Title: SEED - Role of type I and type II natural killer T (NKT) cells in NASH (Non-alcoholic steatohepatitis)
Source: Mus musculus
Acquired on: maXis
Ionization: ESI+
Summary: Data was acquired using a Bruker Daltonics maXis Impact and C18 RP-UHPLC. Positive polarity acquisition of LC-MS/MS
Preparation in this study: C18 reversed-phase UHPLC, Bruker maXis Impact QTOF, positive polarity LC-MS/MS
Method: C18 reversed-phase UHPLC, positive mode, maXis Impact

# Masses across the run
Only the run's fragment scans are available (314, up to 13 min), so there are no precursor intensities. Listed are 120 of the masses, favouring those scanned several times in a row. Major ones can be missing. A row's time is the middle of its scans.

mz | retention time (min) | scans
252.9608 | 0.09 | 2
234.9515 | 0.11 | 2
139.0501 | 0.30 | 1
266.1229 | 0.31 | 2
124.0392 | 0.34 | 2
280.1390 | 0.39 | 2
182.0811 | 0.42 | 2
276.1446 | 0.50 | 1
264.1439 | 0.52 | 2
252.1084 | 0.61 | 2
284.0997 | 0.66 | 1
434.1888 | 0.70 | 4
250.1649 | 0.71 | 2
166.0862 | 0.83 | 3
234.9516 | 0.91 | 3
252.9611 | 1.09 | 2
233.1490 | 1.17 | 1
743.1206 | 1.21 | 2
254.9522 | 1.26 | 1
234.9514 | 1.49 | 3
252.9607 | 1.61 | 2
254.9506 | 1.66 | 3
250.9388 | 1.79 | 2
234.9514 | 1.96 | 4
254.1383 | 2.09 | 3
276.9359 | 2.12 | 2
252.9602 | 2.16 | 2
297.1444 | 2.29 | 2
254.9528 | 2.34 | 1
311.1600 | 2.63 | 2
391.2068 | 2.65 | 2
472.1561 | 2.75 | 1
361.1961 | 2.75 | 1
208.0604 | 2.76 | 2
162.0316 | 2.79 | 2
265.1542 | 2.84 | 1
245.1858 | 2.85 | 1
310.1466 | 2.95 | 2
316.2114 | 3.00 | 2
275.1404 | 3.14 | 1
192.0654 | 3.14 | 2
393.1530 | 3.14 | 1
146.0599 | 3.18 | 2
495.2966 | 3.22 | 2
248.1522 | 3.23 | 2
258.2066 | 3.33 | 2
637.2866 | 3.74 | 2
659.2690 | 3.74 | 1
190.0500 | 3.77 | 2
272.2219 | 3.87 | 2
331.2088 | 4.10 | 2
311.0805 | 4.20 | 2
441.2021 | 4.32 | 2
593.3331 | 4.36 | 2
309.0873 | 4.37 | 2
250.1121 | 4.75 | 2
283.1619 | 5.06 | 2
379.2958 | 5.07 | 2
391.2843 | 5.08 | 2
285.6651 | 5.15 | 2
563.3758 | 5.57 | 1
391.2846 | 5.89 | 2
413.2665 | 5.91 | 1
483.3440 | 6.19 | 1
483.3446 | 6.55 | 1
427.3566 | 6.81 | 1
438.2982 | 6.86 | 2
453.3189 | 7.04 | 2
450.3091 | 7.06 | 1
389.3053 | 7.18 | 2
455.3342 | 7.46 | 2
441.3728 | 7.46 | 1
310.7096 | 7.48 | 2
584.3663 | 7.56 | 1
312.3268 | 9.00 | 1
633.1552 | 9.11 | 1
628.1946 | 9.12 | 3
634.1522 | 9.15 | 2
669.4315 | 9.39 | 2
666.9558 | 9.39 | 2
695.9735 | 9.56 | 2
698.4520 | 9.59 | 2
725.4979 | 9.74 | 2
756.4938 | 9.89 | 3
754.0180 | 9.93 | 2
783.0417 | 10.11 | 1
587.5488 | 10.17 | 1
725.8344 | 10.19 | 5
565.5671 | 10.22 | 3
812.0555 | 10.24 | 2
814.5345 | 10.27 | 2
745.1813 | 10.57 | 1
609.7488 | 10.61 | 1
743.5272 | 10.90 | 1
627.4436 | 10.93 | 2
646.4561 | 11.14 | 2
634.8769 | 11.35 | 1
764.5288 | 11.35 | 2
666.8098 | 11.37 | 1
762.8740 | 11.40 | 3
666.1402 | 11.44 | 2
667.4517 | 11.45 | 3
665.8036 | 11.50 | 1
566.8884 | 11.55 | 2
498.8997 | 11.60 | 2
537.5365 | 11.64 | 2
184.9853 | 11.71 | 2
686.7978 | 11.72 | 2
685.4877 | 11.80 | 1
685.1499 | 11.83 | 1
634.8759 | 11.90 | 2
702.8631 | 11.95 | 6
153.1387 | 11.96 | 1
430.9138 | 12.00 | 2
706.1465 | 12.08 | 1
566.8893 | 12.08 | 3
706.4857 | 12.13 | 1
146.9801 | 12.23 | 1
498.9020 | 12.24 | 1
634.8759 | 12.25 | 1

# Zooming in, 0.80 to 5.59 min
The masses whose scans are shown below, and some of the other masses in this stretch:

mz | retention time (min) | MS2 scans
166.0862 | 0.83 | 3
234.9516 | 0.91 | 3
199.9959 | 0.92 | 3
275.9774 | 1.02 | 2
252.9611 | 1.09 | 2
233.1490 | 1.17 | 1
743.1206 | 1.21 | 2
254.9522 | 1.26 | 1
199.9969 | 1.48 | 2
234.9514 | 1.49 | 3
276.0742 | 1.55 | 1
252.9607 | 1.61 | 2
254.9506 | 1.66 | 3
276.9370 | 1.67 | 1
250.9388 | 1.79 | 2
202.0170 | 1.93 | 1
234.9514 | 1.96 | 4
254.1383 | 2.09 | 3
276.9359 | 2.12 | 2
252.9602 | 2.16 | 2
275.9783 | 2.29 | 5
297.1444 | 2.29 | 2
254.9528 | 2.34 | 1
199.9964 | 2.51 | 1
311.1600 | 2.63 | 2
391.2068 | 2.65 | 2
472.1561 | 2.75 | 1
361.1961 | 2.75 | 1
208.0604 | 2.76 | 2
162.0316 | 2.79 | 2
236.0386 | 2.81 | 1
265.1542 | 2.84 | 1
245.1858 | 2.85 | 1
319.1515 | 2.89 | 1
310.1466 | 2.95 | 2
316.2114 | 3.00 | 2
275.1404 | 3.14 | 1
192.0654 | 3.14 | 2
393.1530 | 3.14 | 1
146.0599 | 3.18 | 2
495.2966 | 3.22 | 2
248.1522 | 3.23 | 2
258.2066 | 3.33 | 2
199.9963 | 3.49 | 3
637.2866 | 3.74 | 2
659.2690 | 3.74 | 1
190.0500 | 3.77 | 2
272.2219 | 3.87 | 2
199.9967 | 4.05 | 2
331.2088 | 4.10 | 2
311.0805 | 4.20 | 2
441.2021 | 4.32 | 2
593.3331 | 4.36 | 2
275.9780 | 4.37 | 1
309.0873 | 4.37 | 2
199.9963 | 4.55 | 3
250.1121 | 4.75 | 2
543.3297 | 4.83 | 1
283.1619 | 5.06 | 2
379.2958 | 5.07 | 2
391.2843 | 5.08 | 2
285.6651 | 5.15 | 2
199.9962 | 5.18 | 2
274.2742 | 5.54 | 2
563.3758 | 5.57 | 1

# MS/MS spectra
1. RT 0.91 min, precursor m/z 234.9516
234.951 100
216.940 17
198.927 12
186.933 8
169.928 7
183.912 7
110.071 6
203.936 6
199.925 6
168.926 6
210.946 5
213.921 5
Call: Reads as inorganic or metal-containing ion. (p = 0.65)

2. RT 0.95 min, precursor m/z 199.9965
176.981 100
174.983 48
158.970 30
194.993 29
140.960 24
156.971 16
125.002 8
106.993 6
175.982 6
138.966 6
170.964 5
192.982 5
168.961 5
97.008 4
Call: Reads as inorganic or metal-containing ion. (p = 0.80)

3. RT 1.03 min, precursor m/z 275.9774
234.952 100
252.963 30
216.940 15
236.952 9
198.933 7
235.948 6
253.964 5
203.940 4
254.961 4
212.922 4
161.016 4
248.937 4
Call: Reads as inorganic or metal-containing ion. (p = 0.80)

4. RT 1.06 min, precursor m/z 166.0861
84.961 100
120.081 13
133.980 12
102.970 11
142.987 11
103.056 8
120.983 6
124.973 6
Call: Composition C9H12NO2+; not identified further. Some main peaks are unassigned, so the spectrum may be mixed.

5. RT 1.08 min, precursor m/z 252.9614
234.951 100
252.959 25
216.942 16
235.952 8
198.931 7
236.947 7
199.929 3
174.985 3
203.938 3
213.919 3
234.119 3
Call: Reads as inorganic or metal-containing ion. (p = 0.80)

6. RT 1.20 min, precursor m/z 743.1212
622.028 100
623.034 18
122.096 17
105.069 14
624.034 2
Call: Fragments with one fitting formula: 122.096 C8H12N+, 105.069 C8H9+. Formula: undetermined. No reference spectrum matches.

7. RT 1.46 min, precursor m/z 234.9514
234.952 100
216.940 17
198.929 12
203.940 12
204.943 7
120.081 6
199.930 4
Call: Reads as inorganic or metal-containing ion. (p = 0.80)

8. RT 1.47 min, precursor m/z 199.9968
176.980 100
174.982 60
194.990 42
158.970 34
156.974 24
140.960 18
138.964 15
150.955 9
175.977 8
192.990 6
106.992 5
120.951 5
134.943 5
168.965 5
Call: Reads as inorganic or metal-containing ion. (p = 0.80)

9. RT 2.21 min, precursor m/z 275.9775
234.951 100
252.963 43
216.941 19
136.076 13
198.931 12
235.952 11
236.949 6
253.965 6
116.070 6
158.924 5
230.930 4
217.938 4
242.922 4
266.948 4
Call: Reads as inorganic or metal-containing ion. (p = 0.80)

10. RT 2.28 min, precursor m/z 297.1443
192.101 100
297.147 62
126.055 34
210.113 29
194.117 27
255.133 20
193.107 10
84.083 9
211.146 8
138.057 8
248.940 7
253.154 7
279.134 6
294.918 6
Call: Mass differences fit C2H2O to 255.133. Tentative formulas, best first: C14H21N2O5+, score 0.92. Top candidate: [M+H]+ of C14H20N2O5. If C14H21N2O5+: fragments: 279.134 C14H19N2O4+, 255.133 C12H19N2O4+, 210.113 C11H16NO3+, 194.117 C11H16NO2+, 192.101 C11H14NO2+, 126.055 C6H8NO2+. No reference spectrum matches.

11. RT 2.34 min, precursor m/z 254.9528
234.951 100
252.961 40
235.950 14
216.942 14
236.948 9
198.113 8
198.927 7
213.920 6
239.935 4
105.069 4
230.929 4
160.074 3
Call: Reads as inorganic or metal-containing ion. (p = 0.80)

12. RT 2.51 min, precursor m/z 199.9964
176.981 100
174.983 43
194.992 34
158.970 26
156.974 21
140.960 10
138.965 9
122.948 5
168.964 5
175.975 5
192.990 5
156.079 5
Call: Reads as inorganic or metal-containing ion. (p = 0.80)

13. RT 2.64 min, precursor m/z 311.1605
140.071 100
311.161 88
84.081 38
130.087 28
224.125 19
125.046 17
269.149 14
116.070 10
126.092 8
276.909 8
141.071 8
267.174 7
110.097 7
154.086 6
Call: Ion C15H23N2O5+, likely [M+H]+ of C15H22N2O5; structure open. (p = 0.89). Likely class: Carboxylic acids and derivatives.
Chance of each structure for C15H22N2O5 [M+H]+:
  COc1cn(CCCCC(NC(C)=O)C(=O)O)c(C)cc1=O (in silico): 0.07
  CCc1c(O)c(=O)ccn1CCCCC(NC(C)=O)C(=O)O (in silico): 0.03
  none of these: 0.90
Peak formulas, by exact mass:
  84.081 C5H10N+
  110.097 C7H12N+
  116.070 C5H10NO2+
  126.092 C7H12NO+
  130.087 C6H12NO2+
  140.071 C7H10NO2+
  154.086 C8H12NO2+
  269.149 C13H21N2O4+ loss of C2H2O
  311.161 precursor

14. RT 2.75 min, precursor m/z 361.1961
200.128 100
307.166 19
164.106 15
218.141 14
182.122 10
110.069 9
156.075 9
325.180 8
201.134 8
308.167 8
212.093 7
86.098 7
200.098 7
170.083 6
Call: Ion C16H29N2O7+, likely [M+H]+ of C16H28N2O7; structure open. A better scan would help confirm this. (p = 0.81).
Peak formulas, by exact mass:
  164.106 C10H14NO+
  200.128 C10H18NO3+
  218.141 C13H18N2O+•

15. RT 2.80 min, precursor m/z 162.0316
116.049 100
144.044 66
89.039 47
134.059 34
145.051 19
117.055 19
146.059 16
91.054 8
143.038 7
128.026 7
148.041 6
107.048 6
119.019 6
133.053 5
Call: Fragments with one fitting formula: 89.039 C7H5+. Formula: undetermined. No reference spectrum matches.

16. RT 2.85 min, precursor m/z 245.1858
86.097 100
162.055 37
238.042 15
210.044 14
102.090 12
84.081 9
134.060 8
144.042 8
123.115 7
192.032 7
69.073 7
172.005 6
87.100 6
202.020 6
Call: Ion C12H25N2O3+, likely [M+H]+ of C12H24N2O3; structure open. (p = 0.98). Likely class: Carboxylic acids and derivatives.
Chance of each structure for C12H24N2O3 [M+H]+:
  Isoleucylisoleucine, CCC(C)C(N)C(=O)NC(C(=O)O)C(C)CC: 0.11
  H-Leu-Ile-OH, CCC(C)C(NC(=O)C(N)CC(C)C)C(=O)O: 0.04
  none of these: 0.85
Peak formulas, by exact mass:
  84.081 C5H10N+
  86.097 C5H12N+
  134.060 C8H8NO+

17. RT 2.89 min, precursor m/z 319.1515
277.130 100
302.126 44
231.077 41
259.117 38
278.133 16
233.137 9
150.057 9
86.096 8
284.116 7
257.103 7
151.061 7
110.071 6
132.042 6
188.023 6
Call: Tentative composition C14H19N6O3+. A better scan would help confirm this. (p = 0.75).
Peak formulas, by exact mass:
  86.096 C5H12N+
  110.071 C5H8N3+
  151.061 C6H7N4O+
  231.077 C12H11N2O3+ loss of C2H8N4
  257.103 C13H13N4O2+ loss of CH6N2O
  277.130 C13H17N4O3+ loss of CH2N2
  302.126 C14H16N5O3+ loss of NH3

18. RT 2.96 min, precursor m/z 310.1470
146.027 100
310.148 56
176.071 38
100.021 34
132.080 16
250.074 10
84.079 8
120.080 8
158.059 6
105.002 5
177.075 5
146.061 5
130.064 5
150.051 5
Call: Tentative formulas, best first: C16H24NO3S+, score 0.28. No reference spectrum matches.

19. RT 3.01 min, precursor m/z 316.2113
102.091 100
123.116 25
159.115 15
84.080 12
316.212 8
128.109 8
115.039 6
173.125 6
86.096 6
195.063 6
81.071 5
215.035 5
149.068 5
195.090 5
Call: Ion C16H30NO5+, likely [M+H]+ of C16H29NO5; structure open. (p = 0.87).
Chance of each structure for C16H29NO5 [M+H]+:
  COC(=O)CCC(=O)OCCN1C(C)(C)CC(O)CC1(C)C: 0.11
  CC1(C)CC(OC(=O)CCCC(=O)O)CC(C)(C)N1CCO (in silico): 0.03
  COC(=O)CCC(=O)OC1CC(C)(C)N(CCO)C(C)(C)C1 (in silico): 0.03
  none of these: 0.83
Peak formulas, by exact mass:
  84.080 C5H10N+
  86.096 C5H12N+
  102.091 C5H12NO+
  115.039 C5H7O3+
  123.116 C9H15+
  316.212 precursor

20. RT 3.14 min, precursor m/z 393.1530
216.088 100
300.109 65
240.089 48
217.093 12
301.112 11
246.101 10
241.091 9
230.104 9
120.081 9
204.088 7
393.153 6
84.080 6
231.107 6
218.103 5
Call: Tentatively COC(=O)NC(C(=O)OC)C(O)Cc1c(C)nc2n(C)c3nc[nH]c3c(=O)n12 (C16H20N6O6, [M+H]+). (p = 0.64). Likely class: Carboxylic acids and derivatives.
Chance of each structure for C16H20N6O6 [M+H]+:
  COC(=O)NC(C(=O)OC)C(O)Cc1c(C)nc2n(C)c3nc[nH]c3c(=O)n12: 0.64
  COC(=O)NC(CC(O)c1c(C)nc2n(C)c3nc[nH]c3c(=O)n12)C(=O)OC (in silico): 0.03
  none of these: 0.33
Peak formulas, by exact mass:
  84.080 C5H10N+
  120.081 C8H10N+
  204.088 C9H10N5O+
  216.088 C10H10N5O+
  230.104 C11H12N5O+
  240.089 C12H10N5O+
  300.109 C14H14N5O3+ loss of C2H7NO3
  393.153 precursor

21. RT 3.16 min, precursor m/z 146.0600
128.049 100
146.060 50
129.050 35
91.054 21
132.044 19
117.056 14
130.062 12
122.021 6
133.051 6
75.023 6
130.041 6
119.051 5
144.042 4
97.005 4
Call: Tentative composition C9H8NO+. May be an in-source fragment. (p = 0.85).
Peak formulas, by exact mass:
  91.054 C7H7+ loss of C2HNO
  128.049 C9H6N+ loss of H2O
  132.044 C8H6NO+ loss of CH2
  146.060 precursor

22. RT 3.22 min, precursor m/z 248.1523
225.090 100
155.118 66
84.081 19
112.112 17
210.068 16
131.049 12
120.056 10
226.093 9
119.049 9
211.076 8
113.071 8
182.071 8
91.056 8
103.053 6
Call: Fragments with one fitting formula: 155.118 C8H15N2O+, 113.071 C5H9N2O+, 112.112 C7H14N+, 84.081 C5H10N+. Often a marker: 84.081 (lysine or pipecolate immonium); isomers are possible. Formula: undetermined. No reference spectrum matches.

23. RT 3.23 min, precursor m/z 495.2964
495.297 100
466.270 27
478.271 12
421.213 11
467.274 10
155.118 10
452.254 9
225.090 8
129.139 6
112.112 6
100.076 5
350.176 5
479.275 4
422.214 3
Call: Ion C28H39N4O4+, likely [M+H]+ of C28H38N4O4; structure open. (p = 0.77). Likely class: Macrolactams.
Chance of each structure for C28H38N4O4 [M+H]+:
  O=C1CC2NCCCNCCCCN(CCCN1)C(=O)CCc1ccc(O)c(c1)Oc1ccc2cc1 (in silico): 0.17
  none of these: 0.83
Peak formulas, by exact mass:
  100.076 C5H10NO+
  112.112 C7H14N+
  129.139 C7H17N2+
  155.118 C8H15N2O+
  225.090 C15H13O2+
  350.176 C22H24NO3+
  421.213 C25H29N2O4+ loss of C3H10N2
  452.254 C26H34N3O4+ loss of C2H5N
  466.270 C27H36N3O4+ loss of CH3N
  478.271 C28H36N3O4+ loss of NH3
  495.297 precursor

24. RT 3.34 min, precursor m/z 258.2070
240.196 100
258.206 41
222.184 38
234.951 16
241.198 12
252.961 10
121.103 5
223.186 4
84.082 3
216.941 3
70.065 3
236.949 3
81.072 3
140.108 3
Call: Ion C14H28NO3+, likely [M+H]+ of C14H27NO3; structure open. A better scan would help confirm this. (p = 0.86).
Chance of each structure for C14H27NO3 [M+H]+:
  CC1NC(CCCCCCCC(=O)O)CCC1O: 0.10
  none of these: 0.90
Peak formulas, by exact mass:
  222.184 C14H24NO+ loss of 2 H2O
  240.196 C14H26NO2+ loss of H2O
  258.206 precursor

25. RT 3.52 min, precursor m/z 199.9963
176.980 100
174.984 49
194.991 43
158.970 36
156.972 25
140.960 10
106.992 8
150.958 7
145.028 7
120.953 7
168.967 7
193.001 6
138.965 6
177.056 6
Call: Reads as inorganic or metal-containing ion. (p = 0.80)

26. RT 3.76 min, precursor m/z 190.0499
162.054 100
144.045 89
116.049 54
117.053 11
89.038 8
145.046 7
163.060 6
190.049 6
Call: Likely Kynurenic acid, O=C(O)c1cc(=O)c2ccccc2[nH]1 (C10H7NO3, [M+H]+). (p = 0.78). Likely class: Quinolines and derivatives.
Chance of each structure for C10H7NO3 [M+H]+:
  Kynurenic acid, O=C(O)c1cc(=O)c2ccccc2[nH]1: 0.78
  8-hydroxy-2-quinolinecarboxylic acid, O=C(O)c1ccc2cccc(O)c2n1: 0.05
  none of these: 0.17
Peak formulas, by exact mass:
  89.038 C7H5+
  116.049 C8H6N+ loss of C2H2O3
  144.045 C9H6NO+ loss of CH2O2
  162.054 C9H8NO2+ loss of CO
  190.049 precursor

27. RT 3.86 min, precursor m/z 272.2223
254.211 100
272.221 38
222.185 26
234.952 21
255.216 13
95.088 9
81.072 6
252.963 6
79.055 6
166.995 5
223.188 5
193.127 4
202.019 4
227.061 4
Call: Tentative composition C15H30NO3+. The call may need more than this one scan. (p = 0.66).
Chance of each structure for C15H29NO3 [M+H]+:
  3-(dodecanoylamino)propanoic acid, CCCCCCCCCCCC(=O)NCCC(=O)O: 0.44
  none of these: 0.56
Peak formulas, by exact mass:
  79.055 C6H7+
  222.185 C14H24NO+
  254.211 C15H28NO2+ loss of H2O
  272.221 precursor

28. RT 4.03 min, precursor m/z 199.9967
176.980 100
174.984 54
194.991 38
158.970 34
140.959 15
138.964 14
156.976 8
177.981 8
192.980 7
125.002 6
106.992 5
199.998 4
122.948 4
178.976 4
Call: Reads as inorganic or metal-containing ion. (p = 0.80)

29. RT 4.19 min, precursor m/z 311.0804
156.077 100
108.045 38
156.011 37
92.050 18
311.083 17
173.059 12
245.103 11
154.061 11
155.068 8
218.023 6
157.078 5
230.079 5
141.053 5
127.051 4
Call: Likely Sulfadimethoxine, COc1cc(NS(=O)(=O)c2ccc(N)cc2)nc(OC)n1 (C12H14N4O4S, [M+H]+). (p = 0.79). Likely class: Benzene and substituted derivatives.
Chance of each structure for C12H14N4O4S [M+H]+:
  Sulfadimethoxine, COc1cc(NS(=O)(=O)c2ccc(N)cc2)nc(OC)n1: 0.79
  sulphamoprine, COc1cc(OC)nc(NS(=O)(=O)c2ccc(N)cc2)n1: 0.09
  Sulfadoxine, COc1ncnc(NS(=O)(=O)c2ccc(N)cc2)c1OC: 0.05
  none of these: 0.07
Peak formulas, by exact mass:
  92.050 C6H6N+ (*c1ccc(N)cc1)
  108.045 C6H6NO+
  127.051 C5H7N2O2+
  154.061 C6H8N3O2+ (*Nc1cc(OC)nc(OC)n1)
  156.011 C6H6NO2S+ (*S(=O)(=O)c1ccc(N)cc1)
  156.077 C6H10N3O2+ (*Nc1cc(OC)nc(OC)n1)
  218.023 C6H8N3O4S+ (*S(=O)(=O)Nc1cc(OC)nc(OC)n1)
  245.103 C12H13N4O2+ loss of H2O2S
  311.083 precursor

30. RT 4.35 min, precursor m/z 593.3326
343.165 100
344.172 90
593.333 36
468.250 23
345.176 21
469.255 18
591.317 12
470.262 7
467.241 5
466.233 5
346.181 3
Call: Ion C33H45N4O6+, likely [M+H]+ of C33H44N4O6; structure open. (p = 0.88). Likely class: Tetrapyrroles and derivatives.
Chance of each structure for C33H44N4O6 [M+H]+:
  CCC1=C(C)C(=O)NC1CC1=NC(=Cc2[nH]c(CC3NC(=O)C(CC)C3C)c(C)c2CCC(=O)O)C(CCC(=O)O)=C1C (in silico): 0.12
  CCC=C(C)C(Cc1[nH]c(C=C2N=C(CC3NC(=O)C(C)=C3CC)C(C)=C2CCC(=O)O)c(CCC(=O)O)c1C)NC=O: 0.04
  none of these: 0.84
Peak formulas, by exact mass:
  343.165 C19H23N2O4+
  344.172 C19H24N2O4+•
  466.233 C26H32N3O5+
  468.250 C26H34N3O5+
  593.333 precursor

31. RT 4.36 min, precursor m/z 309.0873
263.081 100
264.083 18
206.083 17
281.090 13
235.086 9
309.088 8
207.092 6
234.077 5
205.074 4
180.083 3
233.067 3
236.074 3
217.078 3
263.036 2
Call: Tentative composition C17H13N2O4+. The call may need more than this one scan. (p = 0.72).
Chance of each structure for C17H12N2O4 [M+H]+:
  Flazin, O=C(O)c1cc2c([nH]c3ccccc32)c(-c2ccc(CO)o2)n1: 0.27
  Chaetominedione, O=c1[nH]c(=O)c(-c2ccc(CO)o2)c2[nH]c3ccccc3cc1-2: 0.05
  none of these: 0.68
Peak formulas, by exact mass:
  207.092 C14H11N2+
  235.086 C15H11N2O+ loss of C2H2O3
  263.081 C16H11N2O2+ loss of CH2O2
  309.088 precursor

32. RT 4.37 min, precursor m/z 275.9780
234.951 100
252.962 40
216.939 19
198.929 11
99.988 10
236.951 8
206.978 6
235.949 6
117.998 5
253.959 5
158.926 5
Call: Reads as inorganic or metal-containing ion. (p = 0.80)

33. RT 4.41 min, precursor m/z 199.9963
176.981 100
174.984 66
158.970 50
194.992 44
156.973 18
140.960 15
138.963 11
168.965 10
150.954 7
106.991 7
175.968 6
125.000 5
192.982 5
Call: Reads as inorganic or metal-containing ion. (p = 0.80)

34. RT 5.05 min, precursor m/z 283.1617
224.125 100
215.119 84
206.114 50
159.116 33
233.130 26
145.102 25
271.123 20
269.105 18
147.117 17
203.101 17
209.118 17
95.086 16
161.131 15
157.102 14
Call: Formula: undetermined. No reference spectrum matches.

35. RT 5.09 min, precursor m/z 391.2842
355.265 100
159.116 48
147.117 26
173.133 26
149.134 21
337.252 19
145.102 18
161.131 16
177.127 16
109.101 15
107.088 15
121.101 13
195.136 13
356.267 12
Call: Composition C24H39O4+; not identified further. A better scan would help confirm this.

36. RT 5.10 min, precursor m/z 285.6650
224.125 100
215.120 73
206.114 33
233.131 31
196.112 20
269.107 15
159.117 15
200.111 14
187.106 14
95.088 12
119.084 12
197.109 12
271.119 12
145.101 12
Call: Formula: undetermined. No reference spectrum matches.

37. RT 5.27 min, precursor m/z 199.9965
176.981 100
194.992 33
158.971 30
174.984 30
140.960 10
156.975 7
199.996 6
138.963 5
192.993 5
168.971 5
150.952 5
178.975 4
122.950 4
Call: Reads as inorganic or metal-containing ion. (p = 0.80)

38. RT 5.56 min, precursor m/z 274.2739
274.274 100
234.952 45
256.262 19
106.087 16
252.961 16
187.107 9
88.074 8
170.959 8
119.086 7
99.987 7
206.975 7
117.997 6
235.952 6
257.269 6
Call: Composition C16H36NO2+; not identified further. A better scan would help confirm this.

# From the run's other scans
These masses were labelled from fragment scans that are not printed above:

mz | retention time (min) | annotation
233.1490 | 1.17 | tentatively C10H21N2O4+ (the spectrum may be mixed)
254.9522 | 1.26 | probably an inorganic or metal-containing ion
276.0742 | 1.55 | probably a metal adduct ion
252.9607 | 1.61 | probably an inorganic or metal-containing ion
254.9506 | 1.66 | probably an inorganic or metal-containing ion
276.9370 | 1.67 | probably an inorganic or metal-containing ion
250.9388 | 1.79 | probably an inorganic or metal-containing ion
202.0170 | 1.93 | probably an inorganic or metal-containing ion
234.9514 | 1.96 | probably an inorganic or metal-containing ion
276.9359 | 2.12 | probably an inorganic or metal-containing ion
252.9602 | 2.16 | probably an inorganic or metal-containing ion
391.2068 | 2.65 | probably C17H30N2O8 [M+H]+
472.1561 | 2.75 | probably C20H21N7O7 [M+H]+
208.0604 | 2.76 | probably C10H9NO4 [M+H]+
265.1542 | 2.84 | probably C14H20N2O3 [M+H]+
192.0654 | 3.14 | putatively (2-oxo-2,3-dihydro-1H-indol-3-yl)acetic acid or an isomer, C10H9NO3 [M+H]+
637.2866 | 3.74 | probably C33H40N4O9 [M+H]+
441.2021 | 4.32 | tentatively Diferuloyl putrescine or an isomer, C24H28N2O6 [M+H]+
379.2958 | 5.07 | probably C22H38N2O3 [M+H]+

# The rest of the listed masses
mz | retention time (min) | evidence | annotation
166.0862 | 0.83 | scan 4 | probably C9H12NO2+ (the spectrum may be mixed)
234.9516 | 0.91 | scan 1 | probably an inorganic or metal-containing ion
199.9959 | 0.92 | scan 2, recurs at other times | probably an inorganic or metal-containing ion (perhaps background, or a peak's tail)
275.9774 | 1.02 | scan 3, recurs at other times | probably an inorganic or metal-containing ion (perhaps background, or a peak's tail)
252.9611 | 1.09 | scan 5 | probably an inorganic or metal-containing ion
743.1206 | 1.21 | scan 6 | no label
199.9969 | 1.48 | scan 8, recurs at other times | probably an inorganic or metal-containing ion (perhaps background, or a peak's tail)
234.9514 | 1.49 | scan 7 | probably an inorganic or metal-containing ion
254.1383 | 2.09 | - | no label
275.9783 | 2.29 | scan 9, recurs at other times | probably an inorganic or metal-containing ion (perhaps background, or a peak's tail)
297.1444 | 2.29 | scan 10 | no label
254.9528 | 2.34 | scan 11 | probably an inorganic or metal-containing ion
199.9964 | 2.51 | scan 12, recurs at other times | probably an inorganic or metal-containing ion (perhaps background, or a peak's tail)
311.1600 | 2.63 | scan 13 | probably C15H22N2O5 [M+H]+
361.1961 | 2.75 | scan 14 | probably C16H28N2O7 [M+H]+
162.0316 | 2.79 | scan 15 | no label
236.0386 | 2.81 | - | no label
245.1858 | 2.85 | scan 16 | probably C12H24N2O3 [M+H]+
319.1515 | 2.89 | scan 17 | tentatively C14H19N6O3+
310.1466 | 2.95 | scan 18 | no label
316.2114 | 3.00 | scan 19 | probably C16H29NO5 [M+H]+
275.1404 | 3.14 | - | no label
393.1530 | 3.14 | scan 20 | tentatively COC(=O)NC(C(=O)OC)C(O)Cc1c(C)nc2n(C)c3nc[nH]c3c(=O)n12, C16H20N6O6 [M+H]+
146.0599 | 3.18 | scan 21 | tentatively C9H8NO+
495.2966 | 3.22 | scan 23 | probably C28H38N4O4 [M+H]+
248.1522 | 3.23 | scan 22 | no label
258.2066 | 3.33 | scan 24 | probably C14H27NO3 [M+H]+
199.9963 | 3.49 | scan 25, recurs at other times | probably an inorganic or metal-containing ion (perhaps background, or a peak's tail)
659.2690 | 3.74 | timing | probably [M+Na]+ of the molecule that gives 637.2866 (C33H40N4O9)
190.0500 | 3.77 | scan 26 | likely Kynurenic acid, C10H7NO3 [M+H]+
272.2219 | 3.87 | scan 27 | tentatively C15H30NO3+
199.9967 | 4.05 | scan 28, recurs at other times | probably an inorganic or metal-containing ion (perhaps background, or a peak's tail)
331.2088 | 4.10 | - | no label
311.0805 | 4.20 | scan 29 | likely Sulfadimethoxine, C12H14N4O4S [M+H]+, often an added standard
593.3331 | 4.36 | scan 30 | probably C33H44N4O6 [M+H]+
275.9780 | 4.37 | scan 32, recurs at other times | probably an inorganic or metal-containing ion (perhaps background, or a peak's tail)
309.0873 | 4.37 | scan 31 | tentatively C17H13N2O4+
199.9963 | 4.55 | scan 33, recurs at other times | probably an inorganic or metal-containing ion (perhaps background, or a peak's tail)
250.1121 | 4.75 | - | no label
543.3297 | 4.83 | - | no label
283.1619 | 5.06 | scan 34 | no label
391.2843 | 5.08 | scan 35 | probably C24H39O4+
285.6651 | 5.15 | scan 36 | no label
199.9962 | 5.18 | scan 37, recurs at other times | probably an inorganic or metal-containing ion (perhaps background, or a peak's tail)
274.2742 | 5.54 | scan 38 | probably C16H36NO2+
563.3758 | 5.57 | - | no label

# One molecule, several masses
- At 3.74 min, 2 masses probably come from one molecule, C33H40N4O9: 637.2866 [M+H]+ and 659.2690 [M+Na]+.